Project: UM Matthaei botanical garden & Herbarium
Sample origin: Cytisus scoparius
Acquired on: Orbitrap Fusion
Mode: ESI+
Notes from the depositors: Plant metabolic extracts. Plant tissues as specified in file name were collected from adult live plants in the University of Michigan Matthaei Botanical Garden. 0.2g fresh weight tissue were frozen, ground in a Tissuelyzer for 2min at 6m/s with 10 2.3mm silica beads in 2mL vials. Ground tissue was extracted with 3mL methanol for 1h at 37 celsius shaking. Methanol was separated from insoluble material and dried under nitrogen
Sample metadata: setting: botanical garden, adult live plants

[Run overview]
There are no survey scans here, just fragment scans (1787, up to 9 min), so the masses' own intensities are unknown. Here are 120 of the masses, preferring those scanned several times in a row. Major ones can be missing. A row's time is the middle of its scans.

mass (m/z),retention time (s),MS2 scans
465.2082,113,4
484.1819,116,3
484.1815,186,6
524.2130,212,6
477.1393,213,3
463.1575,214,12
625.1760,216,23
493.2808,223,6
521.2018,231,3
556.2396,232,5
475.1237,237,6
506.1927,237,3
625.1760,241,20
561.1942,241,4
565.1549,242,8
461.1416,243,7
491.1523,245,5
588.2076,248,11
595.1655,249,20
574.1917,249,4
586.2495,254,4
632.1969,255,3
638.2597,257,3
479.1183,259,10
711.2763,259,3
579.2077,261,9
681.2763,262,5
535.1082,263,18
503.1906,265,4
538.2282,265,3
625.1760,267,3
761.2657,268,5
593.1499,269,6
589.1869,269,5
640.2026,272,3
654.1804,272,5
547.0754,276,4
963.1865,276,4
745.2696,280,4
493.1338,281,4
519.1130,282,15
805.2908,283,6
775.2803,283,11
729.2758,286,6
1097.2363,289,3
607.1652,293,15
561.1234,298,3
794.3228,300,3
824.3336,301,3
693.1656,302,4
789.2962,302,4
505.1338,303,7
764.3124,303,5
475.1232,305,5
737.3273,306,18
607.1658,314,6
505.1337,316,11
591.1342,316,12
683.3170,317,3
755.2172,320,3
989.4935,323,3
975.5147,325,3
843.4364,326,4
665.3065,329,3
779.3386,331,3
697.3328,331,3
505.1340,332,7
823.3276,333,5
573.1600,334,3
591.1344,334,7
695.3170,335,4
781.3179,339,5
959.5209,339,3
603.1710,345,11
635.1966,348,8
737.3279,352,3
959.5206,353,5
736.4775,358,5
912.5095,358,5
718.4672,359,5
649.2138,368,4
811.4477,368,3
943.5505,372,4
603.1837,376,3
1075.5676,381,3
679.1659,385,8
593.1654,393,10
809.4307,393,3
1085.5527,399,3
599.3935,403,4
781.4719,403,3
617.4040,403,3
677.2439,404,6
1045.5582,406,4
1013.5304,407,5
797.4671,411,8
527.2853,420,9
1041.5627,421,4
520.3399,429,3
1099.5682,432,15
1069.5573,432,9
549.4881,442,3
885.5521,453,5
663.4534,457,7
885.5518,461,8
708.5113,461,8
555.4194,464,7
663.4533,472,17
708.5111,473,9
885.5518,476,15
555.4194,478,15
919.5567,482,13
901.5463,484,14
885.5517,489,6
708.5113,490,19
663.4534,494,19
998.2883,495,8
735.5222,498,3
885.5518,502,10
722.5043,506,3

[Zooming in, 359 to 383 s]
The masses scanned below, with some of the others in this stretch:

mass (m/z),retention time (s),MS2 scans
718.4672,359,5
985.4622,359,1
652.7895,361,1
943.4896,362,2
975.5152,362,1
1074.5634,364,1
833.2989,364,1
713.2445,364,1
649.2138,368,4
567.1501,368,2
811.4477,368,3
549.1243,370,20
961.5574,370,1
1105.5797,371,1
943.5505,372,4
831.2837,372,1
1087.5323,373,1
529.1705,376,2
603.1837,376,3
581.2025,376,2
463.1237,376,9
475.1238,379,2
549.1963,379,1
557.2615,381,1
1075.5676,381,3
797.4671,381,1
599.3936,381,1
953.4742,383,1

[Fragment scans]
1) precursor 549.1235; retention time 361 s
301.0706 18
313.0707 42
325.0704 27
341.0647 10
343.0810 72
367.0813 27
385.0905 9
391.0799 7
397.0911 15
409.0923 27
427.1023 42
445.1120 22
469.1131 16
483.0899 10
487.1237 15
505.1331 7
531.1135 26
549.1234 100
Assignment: Ion C25H25O14+, likely [M+H]+ of C25H24O14; structure open.
Fragment ions:
301.0706 C16H13O6+
313.0707 C17H13O6+
325.0704 C18H13O6+
341.0647 C18H13O7+
343.0810 C18H15O7+
367.0813 C20H15O7+
385.0905 C20H17O8+
391.0799 C22H15O7+
397.0911 C21H17O8+
409.0923 C22H17O8+
427.1023 C22H19O9+
445.1120 C22H21O10+
469.1131 C24H21O10+ (CH4O4 lost)
483.0899 C24H19O11+
487.1237 C24H23O11+ (CH2O3 lost)
505.1331 C24H25O12+ (CO2 lost)
531.1135 C25H23O13+ (H2O lost)
549.1234 precursor

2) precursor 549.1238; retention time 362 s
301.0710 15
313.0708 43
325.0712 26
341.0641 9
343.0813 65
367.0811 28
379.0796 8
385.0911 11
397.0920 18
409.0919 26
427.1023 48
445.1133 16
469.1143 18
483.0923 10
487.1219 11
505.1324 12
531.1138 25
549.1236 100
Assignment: Ion C25H25O14+, likely [M+H]+ of C25H24O14; structure open.
Fragment ions:
301.0710 C16H13O6+
313.0708 C17H13O6+
325.0712 C18H13O6+
341.0641 C18H13O7+
343.0813 C18H15O7+
367.0811 C20H15O7+
379.0796 C21H15O7+
385.0911 C20H17O8+
397.0920 C21H17O8+
409.0919 C22H17O8+
427.1023 C22H19O9+
445.1133 C22H21O10+
469.1143 C24H21O10+ (CH4O4 lost)
483.0923 C24H19O11+
487.1219 C24H23O11+ (CH2O3 lost)
505.1324 C24H25O12+ (CO2 lost)
531.1138 C25H23O13+ (H2O lost)
549.1236 precursor

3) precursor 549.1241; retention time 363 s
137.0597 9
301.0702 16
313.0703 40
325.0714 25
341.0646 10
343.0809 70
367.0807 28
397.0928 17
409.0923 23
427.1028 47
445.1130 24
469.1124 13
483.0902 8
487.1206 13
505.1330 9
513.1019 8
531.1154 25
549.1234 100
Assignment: Ion C25H25O14+, likely [M+H]+ of C25H24O14; structure open. Class: Flavonoids.
Fragment ions:
137.0597 C8H9O2+
301.0702 C16H13O6+
313.0703 C17H13O6+
325.0714 C18H13O6+
341.0646 C18H13O7+
343.0809 C18H15O7+
367.0807 C20H15O7+
397.0928 C21H17O8+
409.0923 C22H17O8+
427.1028 C22H19O9+
445.1130 C22H21O10+
469.1124 C24H21O10+ (CH4O4 lost)
483.0902 C24H19O11+
505.1330 C24H25O12+ (CO2 lost)
513.1019 C25H21O12+ (2 H2O lost)
531.1154 C25H23O13+ (H2O lost)
549.1234 precursor

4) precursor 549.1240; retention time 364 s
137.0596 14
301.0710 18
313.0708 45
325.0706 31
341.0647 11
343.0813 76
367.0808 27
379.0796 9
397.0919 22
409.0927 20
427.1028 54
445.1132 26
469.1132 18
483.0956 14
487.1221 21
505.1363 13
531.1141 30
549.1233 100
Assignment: Ion C25H25O14+, likely [M+H]+ of C25H24O14; structure open. Class: Flavonoids.
Fragment ions:
137.0596 C8H9O2+
301.0710 C16H13O6+
313.0708 C17H13O6+
325.0706 C18H13O6+
341.0647 C18H13O7+
343.0813 C18H15O7+
367.0808 C20H15O7+
379.0796 C21H15O7+
397.0919 C21H17O8+
409.0927 C22H17O8+
427.1028 C22H19O9+
445.1132 C22H21O10+
469.1132 C24H21O10+ (CH4O4 lost)
487.1221 C24H23O11+ (CH2O3 lost)
505.1363 C24H25O12+ (CO2 lost)
531.1141 C25H23O13+ (H2O lost)
549.1233 precursor

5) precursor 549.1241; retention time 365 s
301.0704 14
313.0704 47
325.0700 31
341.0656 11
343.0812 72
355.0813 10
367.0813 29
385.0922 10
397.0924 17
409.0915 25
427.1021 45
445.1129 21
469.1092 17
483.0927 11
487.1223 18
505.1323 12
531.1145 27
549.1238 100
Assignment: Ion C25H25O14+, likely [M+H]+ of C25H24O14; structure open.
Fragment ions:
301.0704 C16H13O6+
313.0704 C17H13O6+
325.0700 C18H13O6+
341.0656 C18H13O7+
343.0812 C18H15O7+
355.0813 C19H15O7+
367.0813 C20H15O7+
385.0922 C20H17O8+
397.0924 C21H17O8+
409.0915 C22H17O8+
427.1021 C22H19O9+
445.1129 C22H21O10+
483.0927 C24H19O11+
487.1223 C24H23O11+ (CH2O3 lost)
505.1323 C24H25O12+ (CO2 lost)
531.1145 C25H23O13+ (H2O lost)
549.1238 precursor

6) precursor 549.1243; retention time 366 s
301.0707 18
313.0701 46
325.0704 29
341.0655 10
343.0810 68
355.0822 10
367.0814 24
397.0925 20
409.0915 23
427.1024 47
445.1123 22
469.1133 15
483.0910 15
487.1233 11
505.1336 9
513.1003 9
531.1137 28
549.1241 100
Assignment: Ion C25H25O14+, likely [M+H]+ of C25H24O14; structure open.
Fragment ions:
301.0707 C16H13O6+
313.0701 C17H13O6+
325.0704 C18H13O6+
341.0655 C18H13O7+
343.0810 C18H15O7+
355.0822 C19H15O7+
367.0814 C20H15O7+
397.0925 C21H17O8+
409.0915 C22H17O8+
427.1024 C22H19O9+
445.1123 C22H21O10+
469.1133 C24H21O10+ (CH4O4 lost)
483.0910 C24H19O11+
487.1233 C24H23O11+ (CH2O3 lost)
505.1336 C24H25O12+ (CO2 lost)
513.1003 C25H21O12+ (2 H2O lost)
531.1137 C25H23O13+ (H2O lost)
549.1241 precursor

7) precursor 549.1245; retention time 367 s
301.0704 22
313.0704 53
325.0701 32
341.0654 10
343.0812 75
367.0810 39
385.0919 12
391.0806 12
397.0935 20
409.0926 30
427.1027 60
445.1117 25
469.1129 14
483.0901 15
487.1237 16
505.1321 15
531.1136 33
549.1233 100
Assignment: Ion C25H25O14+, likely [M+H]+ of C25H24O14; structure open. Class: Flavonoids.
Fragment ions:
301.0704 C16H13O6+
313.0704 C17H13O6+
325.0701 C18H13O6+
341.0654 C18H13O7+
343.0812 C18H15O7+
367.0810 C20H15O7+
385.0919 C20H17O8+
391.0806 C22H15O7+
397.0935 C21H17O8+
409.0926 C22H17O8+
427.1027 C22H19O9+
445.1117 C22H21O10+
469.1129 C24H21O10+ (CH4O4 lost)
483.0901 C24H19O11+
487.1237 C24H23O11+ (CH2O3 lost)
505.1321 C24H25O12+ (CO2 lost)
531.1136 C25H23O13+ (H2O lost)
549.1233 precursor

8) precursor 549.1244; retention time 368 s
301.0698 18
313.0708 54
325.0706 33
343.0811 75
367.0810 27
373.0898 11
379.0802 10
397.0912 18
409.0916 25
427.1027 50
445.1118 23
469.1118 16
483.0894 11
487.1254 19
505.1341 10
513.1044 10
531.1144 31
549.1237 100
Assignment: Ion C25H25O14+, likely [M+H]+ of C25H24O14; structure open.
Fragment ions:
301.0698 C16H13O6+
313.0708 C17H13O6+
325.0706 C18H13O6+
343.0811 C18H15O7+
367.0810 C20H15O7+
379.0802 C21H15O7+
397.0912 C21H17O8+
409.0916 C22H17O8+
427.1027 C22H19O9+
445.1118 C22H21O10+
469.1118 C24H21O10+ (CH4O4 lost)
487.1254 C24H23O11+ (CH2O3 lost)
505.1341 C24H25O12+ (CO2 lost)
513.1044 C25H21O12+ (2 H2O lost)
531.1144 C25H23O13+ (H2O lost)
549.1237 precursor

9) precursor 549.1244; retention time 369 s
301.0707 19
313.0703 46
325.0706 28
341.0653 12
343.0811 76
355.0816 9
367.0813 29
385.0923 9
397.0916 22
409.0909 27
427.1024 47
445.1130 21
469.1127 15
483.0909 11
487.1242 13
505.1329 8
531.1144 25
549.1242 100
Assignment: Ion C25H25O14+, likely [M+H]+ of C25H24O14; structure open.
Fragment ions:
301.0707 C16H13O6+
313.0703 C17H13O6+
325.0706 C18H13O6+
341.0653 C18H13O7+
343.0811 C18H15O7+
355.0816 C19H15O7+
367.0813 C20H15O7+
385.0923 C20H17O8+
397.0916 C21H17O8+
409.0909 C22H17O8+
427.1024 C22H19O9+
445.1130 C22H21O10+
469.1127 C24H21O10+ (CH4O4 lost)
483.0909 C24H19O11+
487.1242 C24H23O11+ (CH2O3 lost)
505.1329 C24H25O12+ (CO2 lost)
531.1144 C25H23O13+ (H2O lost)
549.1242 precursor

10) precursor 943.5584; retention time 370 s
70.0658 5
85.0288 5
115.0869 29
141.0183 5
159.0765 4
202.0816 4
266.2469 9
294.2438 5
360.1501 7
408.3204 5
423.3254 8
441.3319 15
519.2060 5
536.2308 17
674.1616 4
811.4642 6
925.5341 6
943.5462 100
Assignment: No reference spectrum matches. No formula scored well. By mass alone: 159.0765 C6H11N2O3+, 141.0183 C6H5O4+, 115.0869 C5H11N2O+, 85.0288 C4H5O2+, 70.0658 C4H8N+. Possible markers: 70.0658 (proline immonium).

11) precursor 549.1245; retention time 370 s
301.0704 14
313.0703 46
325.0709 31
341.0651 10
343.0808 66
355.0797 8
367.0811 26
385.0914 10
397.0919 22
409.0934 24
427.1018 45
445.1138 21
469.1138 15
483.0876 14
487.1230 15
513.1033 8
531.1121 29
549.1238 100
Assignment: Ion C25H25O14+, likely [M+H]+ of C25H24O14; structure open.
Fragment ions:
301.0704 C16H13O6+
313.0703 C17H13O6+
325.0709 C18H13O6+
341.0651 C18H13O7+
343.0808 C18H15O7+
355.0797 C19H15O7+
367.0811 C20H15O7+
385.0914 C20H17O8+
397.0919 C21H17O8+
409.0934 C22H17O8+
427.1018 C22H19O9+
445.1138 C22H21O10+
469.1138 C24H21O10+ (CH4O4 lost)
487.1230 C24H23O11+ (CH2O3 lost)
513.1033 C25H21O12+ (2 H2O lost)
531.1121 C25H23O13+ (H2O lost)
549.1238 precursor

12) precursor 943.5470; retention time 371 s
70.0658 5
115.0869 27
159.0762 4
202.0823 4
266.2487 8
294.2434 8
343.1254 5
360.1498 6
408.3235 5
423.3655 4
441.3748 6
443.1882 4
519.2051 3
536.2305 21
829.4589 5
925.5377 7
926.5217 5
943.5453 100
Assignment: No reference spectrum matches. No formula scored well. Losses from the precursor: NH3 to 926.5217, H2O to 925.5377. By mass alone: 159.0762 C6H11N2O3+, 115.0869 C5H11N2O+, 70.0658 C4H8N+. Possible markers: 70.0658 (proline immonium).

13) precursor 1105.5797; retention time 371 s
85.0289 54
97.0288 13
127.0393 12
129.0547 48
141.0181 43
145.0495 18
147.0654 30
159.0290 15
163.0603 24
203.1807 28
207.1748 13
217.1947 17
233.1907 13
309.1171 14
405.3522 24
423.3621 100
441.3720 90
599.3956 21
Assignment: Ion C54H89O23+, likely [M+H]+ of C54H88O23; structure open.
Fragment ions:
85.0289 C4H5O2+
97.0288 C5H5O2+
127.0393 C6H7O3+
129.0547 C6H9O3+
141.0181 C6H5O4+
145.0495 C6H9O4+
147.0654 C6H11O4+
159.0290 C6H7O5+
163.0603 C6H11O5+
207.1748 C14H23O+
217.1947 C16H25+
233.1907 C16H25O+
309.1171 C12H21O9+
405.3522 C30H45+
423.3621 C30H47O+
441.3720 C30H49O2+
Chance of each structure for C54H88O23 [M+H]+:
Primulic acid, CC1OC(OC2C(OC3CCC4(C)C(CCC5(C)C4CC=C4C6CC(C)(C)CCC6(CO)C(O)CC45C)C3(C)C)OC(C(=O)O)C(OC3OC(COC4OC(CO)C(O)C(O)C4O)C(O)C(O)C3O)C2O)C(O)C(O)C1O 26%
CC1OC(OC2C(OC3OC(CO)C(O)C(O)C3OC3OC(CO)C(O)C(O)C3O)OC(C(=O)OC3CCC4(C)C(CCC5(C)C4CC=C4C6CC(C)(C)CCC6(CO)C(O)CC45C)C3(C)C)C(O)C2O)C(O)C(O)C1O 6%
other 68%

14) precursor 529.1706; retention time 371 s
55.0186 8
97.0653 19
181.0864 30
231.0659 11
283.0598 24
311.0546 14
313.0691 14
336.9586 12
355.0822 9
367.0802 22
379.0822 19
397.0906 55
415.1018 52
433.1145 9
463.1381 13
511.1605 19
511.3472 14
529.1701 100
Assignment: Tentative composition C27H29O11+.
Fragment ions:
55.0186 C3H3O+
97.0653 C6H9O+
181.0864 C10H13O3+
231.0659 C13H11O4+
283.0598 C16H11O5+
311.0546 C17H11O6+
355.0822 C19H15O7+
367.0802 C20H15O7+
379.0822 C21H15O7+
397.0906 C21H17O8+
415.1018 C21H19O9+
433.1145 C21H21O10+ (C6H8O lost)
463.1381 C26H23O8+
511.1605 C27H27O10+ (H2O lost)
529.1701 precursor

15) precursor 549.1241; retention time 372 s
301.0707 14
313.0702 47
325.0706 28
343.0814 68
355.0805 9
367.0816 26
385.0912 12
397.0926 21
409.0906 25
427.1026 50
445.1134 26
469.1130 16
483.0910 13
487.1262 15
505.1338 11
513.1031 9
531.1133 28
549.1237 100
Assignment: Ion C25H25O14+, likely [M+H]+ of C25H24O14; structure open.
Fragment ions:
301.0707 C16H13O6+
313.0702 C17H13O6+
325.0706 C18H13O6+
343.0814 C18H15O7+
355.0805 C19H15O7+
367.0816 C20H15O7+
385.0912 C20H17O8+
397.0926 C21H17O8+
409.0906 C22H17O8+
427.1026 C22H19O9+
445.1134 C22H21O10+
469.1130 C24H21O10+ (CH4O4 lost)
483.0910 C24H19O11+
505.1338 C24H25O12+ (CO2 lost)
513.1031 C25H21O12+ (2 H2O lost)
531.1133 C25H23O13+ (H2O lost)
549.1237 precursor

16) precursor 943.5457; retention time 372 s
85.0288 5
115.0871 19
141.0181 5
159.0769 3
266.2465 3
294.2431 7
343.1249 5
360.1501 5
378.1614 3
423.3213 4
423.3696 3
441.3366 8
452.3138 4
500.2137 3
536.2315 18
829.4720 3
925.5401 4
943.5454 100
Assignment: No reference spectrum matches. No formula scored well. By mass alone: 159.0769 C6H11N2O3+, 115.0871 C5H11N2O+, 85.0288 C4H5O2+.

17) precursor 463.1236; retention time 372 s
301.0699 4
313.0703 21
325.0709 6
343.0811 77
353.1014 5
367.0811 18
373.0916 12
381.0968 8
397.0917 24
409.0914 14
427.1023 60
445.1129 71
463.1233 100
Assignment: Ion formula C22H23O11+; adduct and structure open. Class: Flavonoids.
Fragment ions:
301.0699 C16H13O6+
313.0703 C17H13O6+
325.0709 C18H13O6+
343.0811 C18H15O7+
353.1014 C20H17O6+
367.0811 C20H15O7+
373.0916 C19H17O8+ (C3H6O3 lost)
381.0968 C21H17O7+
397.0917 C21H17O8+
409.0914 C22H17O8+ (3 H2O lost)
427.1023 C22H19O9+ (2 H2O lost)
445.1129 C22H21O10+ (H2O lost)
463.1233 precursor

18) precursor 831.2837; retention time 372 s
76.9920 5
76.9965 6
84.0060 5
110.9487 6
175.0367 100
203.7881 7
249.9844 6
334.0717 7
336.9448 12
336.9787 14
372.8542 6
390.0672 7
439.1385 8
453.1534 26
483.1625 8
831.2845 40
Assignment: Ion C42H48NaO16+, likely [M+Na]+ of C42H48O16; structure open.
Fragment ions:
175.0367 C8H8NaO3+
336.9787 C11H6NaO11+
483.1625 C24H28NaO9+
831.2845 precursor
Chance of each structure for C42H48O16 [M+Na]+:
COc1cc(C(=O)C(CO)Oc2c(OC)cc(C3OCC4C(c5cc(OC)c(OC(CO)C(O)c6ccc(O)c(OC)c6)c(OC)c5)OCC34)cc2OC)ccc1O (in silico) 7%
COc1cc(C(=O)C(CO)Oc2ccc(C(O)C(CO)Oc3c(OC)cc(C4OCC5C(c6cc(OC)c(O)c(OC)c6)OCC45)cc3OC)cc2OC)ccc1O (in silico) 3%
COc1cc(C(=O)C(CO)Oc2c(OC)cc(C3OCC4C(c5cc(OC)c(OC(CO)C(O)c6cccc(O)c6OC)c(OC)c5)OCC34)cc2OC)ccc1O (in silico) 3%
other 87%

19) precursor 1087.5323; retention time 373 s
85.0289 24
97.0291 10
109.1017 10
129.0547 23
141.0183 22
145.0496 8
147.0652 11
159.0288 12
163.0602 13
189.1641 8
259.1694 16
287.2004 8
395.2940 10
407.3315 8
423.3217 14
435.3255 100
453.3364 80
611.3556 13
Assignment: Tentative composition C53H83O23+.
Fragment ions:
85.0289 C4H5O2+
97.0291 C5H5O2+
109.1017 C8H13+
129.0547 C6H9O3+
141.0183 C6H5O4+
145.0496 C6H9O4+
147.0652 C6H11O4+
159.0288 C6H7O5+
163.0602 C6H11O5+
189.1641 C14H21+
259.1694 C17H23O2+
287.2004 C19H27O2+
395.2940 C27H39O2+
407.3315 C29H43O+
435.3255 C30H43O2+
453.3364 C30H45O3+
611.3556 C36H51O8+

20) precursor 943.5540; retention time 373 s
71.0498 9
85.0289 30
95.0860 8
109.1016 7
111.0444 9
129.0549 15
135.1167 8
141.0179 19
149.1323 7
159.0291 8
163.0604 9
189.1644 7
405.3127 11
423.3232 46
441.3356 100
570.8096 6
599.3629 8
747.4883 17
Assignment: Tentative composition C54H80NaO12+. This ion alone may not settle the call.
Fragment ions:
71.0498 C4H7O+
85.0289 C4H5O2+
95.0860 C7H11+
109.1016 C8H13+
111.0444 C6H7O2+
129.0549 C6H9O3+
135.1167 C10H15+
141.0179 C6H5O4+
149.1323 C11H17+
159.0291 C6H7O5+
163.0604 C6H11O5+
189.1644 C14H21+
405.3127 C27H42NaO+
423.3232 C27H44NaO2+

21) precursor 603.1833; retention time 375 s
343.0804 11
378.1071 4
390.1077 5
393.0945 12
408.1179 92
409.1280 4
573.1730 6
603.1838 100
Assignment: Ion C31H32NaO11+, likely [M+Na]+ of C31H32O11; structure open.
Fragment ions:
393.0945 C20H18NaO7+
408.1179 C21H21NaO7+•
409.1280 C23H21O7+
573.1730 C30H30NaO10+ (CH2O lost)
603.1838 precursor
Chance of each structure for C31H32O11 [M+Na]+:
COc1cc(C(=O)C(CO)Oc2c(OC)cc(C3Oc4c(OC)cc(C=CC=O)cc4C3CO)cc2OC)ccc1O (in silico) 16%
other 84%

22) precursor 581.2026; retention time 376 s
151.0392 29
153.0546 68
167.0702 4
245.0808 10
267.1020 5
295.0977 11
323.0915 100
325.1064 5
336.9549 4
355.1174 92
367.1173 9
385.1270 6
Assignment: Elutes with scan 21, and together they fit one molecule, C31H32O11, as [M+Na]+ there and [M+H]+ here. That would make the ion C31H33O11+.
Fragment ions:
151.0392 C8H7O3+
153.0546 C8H9O3+
167.0702 C9H11O3+
245.0808 C14H13O4+
267.1020 C17H15O3+
295.0977 C18H15O4+
323.0915 C19H15O5+
325.1064 C19H17O5+
355.1174 C20H19O6+
367.1173 C21H19O6+
385.1270 C21H21O7+

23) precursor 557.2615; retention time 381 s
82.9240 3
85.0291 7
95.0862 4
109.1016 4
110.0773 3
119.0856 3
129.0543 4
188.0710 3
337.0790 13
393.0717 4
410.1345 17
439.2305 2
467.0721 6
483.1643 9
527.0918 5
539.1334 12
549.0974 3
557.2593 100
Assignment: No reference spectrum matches. No formula scored well. By mass alone: 119.0856 C9H11+, 109.1016 C8H13+, 95.0862 C7H11+, 85.0291 C4H5O2+.

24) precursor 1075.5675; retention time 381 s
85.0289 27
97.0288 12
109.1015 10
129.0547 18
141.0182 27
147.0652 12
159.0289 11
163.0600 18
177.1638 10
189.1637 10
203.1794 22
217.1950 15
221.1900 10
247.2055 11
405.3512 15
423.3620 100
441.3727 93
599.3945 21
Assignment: Likely CC1OC(OC2CC(C)(C)CC3C4=CCC5C6(C)CCC(OC7OC(C(=O)O)C(O)C(O)C7OC7OC(CO)C(O)C(O)C7OC7OCC(O)C(O)C7O)C(C)(CO)C6CCC5(C)C4(C)CCC23C)C(O)C(O)C1O or a close isomer (C53H86O22, [M+H]+).
Fragment ions:
85.0289 C4H5O2+
97.0288 C5H5O2+
109.1015 C8H13+
129.0547 C6H9O3+
141.0182 C6H5O4+
147.0652 C6H11O4+
159.0289 C6H7O5+
163.0600 C6H11O5+
177.1638 C13H21+
189.1637 C14H21+
203.1794 C15H23+
217.1950 C16H25+
221.1900 C15H25O+
247.2055 C17H27O+
405.3512 C30H45+
423.3620 C30H47O+
441.3727 C30H49O2+
599.3945 C36H55O7+

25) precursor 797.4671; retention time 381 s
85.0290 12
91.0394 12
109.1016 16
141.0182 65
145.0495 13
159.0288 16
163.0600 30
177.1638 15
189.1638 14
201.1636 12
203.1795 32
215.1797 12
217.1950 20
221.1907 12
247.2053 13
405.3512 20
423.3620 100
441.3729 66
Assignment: [M+H]+ of C42H68O14; a weak lead is Soyasaponin III, CC1(C)CC(O)C2(C)CCC3(C)C(=CCC4C5(C)CCC(OC6OC(C(=O)O)C(O)C(O)C6OC6OC(CO)C(O)C(O)C6O)C(C)(CO)C5CCC43C)C2C1 or something close to it.
Fragment ions:
85.0290 C4H5O2+
91.0394 C3H7O3+
109.1016 C8H13+
141.0182 C6H5O4+
145.0495 C6H9O4+
159.0288 C6H7O5+
163.0600 C6H11O5+
177.1638 C13H21+
189.1638 C14H21+
201.1636 C15H21+
203.1795 C15H23+
215.1797 C16H23+
217.1950 C16H25+
221.1907 C15H25O+
247.2053 C17H27O+
405.3512 C30H45+
423.3620 C30H47O+
441.3729 C30H49O2+

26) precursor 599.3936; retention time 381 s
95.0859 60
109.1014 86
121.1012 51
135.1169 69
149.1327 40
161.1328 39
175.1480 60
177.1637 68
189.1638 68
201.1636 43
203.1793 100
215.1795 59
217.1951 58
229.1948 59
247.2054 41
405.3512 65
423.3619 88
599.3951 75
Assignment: Ion formula C36H55O7+; adduct and structure open.
Fragment ions:
95.0859 C7H11+
109.1014 C8H13+
121.1012 C9H13+
135.1169 C10H15+
149.1327 C11H17+
161.1328 C12H17+
175.1480 C13H19+
177.1637 C13H21+
189.1638 C14H21+
201.1636 C15H21+
203.1793 C15H23+
215.1795 C16H23+
217.1951 C16H25+
229.1948 C17H25+
247.2054 C17H27O+
405.3512 C30H45+
423.3619 C30H47O+
599.3951 precursor

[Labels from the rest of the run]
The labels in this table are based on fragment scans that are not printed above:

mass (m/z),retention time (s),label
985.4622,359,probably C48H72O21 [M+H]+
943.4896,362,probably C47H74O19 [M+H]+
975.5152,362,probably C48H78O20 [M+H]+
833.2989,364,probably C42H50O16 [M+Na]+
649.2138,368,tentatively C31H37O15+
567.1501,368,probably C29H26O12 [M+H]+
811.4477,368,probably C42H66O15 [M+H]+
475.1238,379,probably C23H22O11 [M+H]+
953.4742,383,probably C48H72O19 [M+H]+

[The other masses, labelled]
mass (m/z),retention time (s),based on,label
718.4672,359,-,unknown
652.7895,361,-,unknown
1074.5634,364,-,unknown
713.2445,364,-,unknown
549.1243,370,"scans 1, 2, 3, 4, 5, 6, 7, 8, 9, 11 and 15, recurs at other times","probably C25H24O14 [M+H]+ (perhaps background, or a peak's tail)"
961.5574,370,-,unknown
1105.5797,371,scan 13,probably C54H88O23 [M+H]+
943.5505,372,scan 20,tentatively C54H80NaO12+
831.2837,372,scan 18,probably C42H48O16 [M+Na]+
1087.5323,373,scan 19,tentatively C53H83O23+
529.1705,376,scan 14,tentatively C27H29O11+
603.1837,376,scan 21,probably C31H32O11 [M+Na]+
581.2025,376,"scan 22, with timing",probably [M+H]+ of the molecule that gives 603.1837 (C31H32O11)
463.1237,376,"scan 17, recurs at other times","C22H23O11+ (perhaps background, or a peak's tail)"
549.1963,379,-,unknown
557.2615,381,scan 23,unknown
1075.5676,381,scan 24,"likely CC1OC(OC2CC(C)(C)CC3C4=CCC5C6(C)CCC(OC7OC(C(=O)O)C(O)C(O)C7OC7OC(CO)C(O)C(O)C7OC7OCC(O)C(O)C7O)C(C)(CO)C6CCC5(C)C4(C)CCC23C)C(O)C(O)C1O or an isomer, C53H86O22 [M+H]+"
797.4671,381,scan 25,"tentatively Soyasaponin III or an isomer, C42H68O14 [M+H]+"
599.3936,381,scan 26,C36H55O7+

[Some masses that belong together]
- At 376 s, 2 masses probably come from one molecule, C31H32O11: 603.1837 [M+Na]+ and 581.2025 [M+H]+.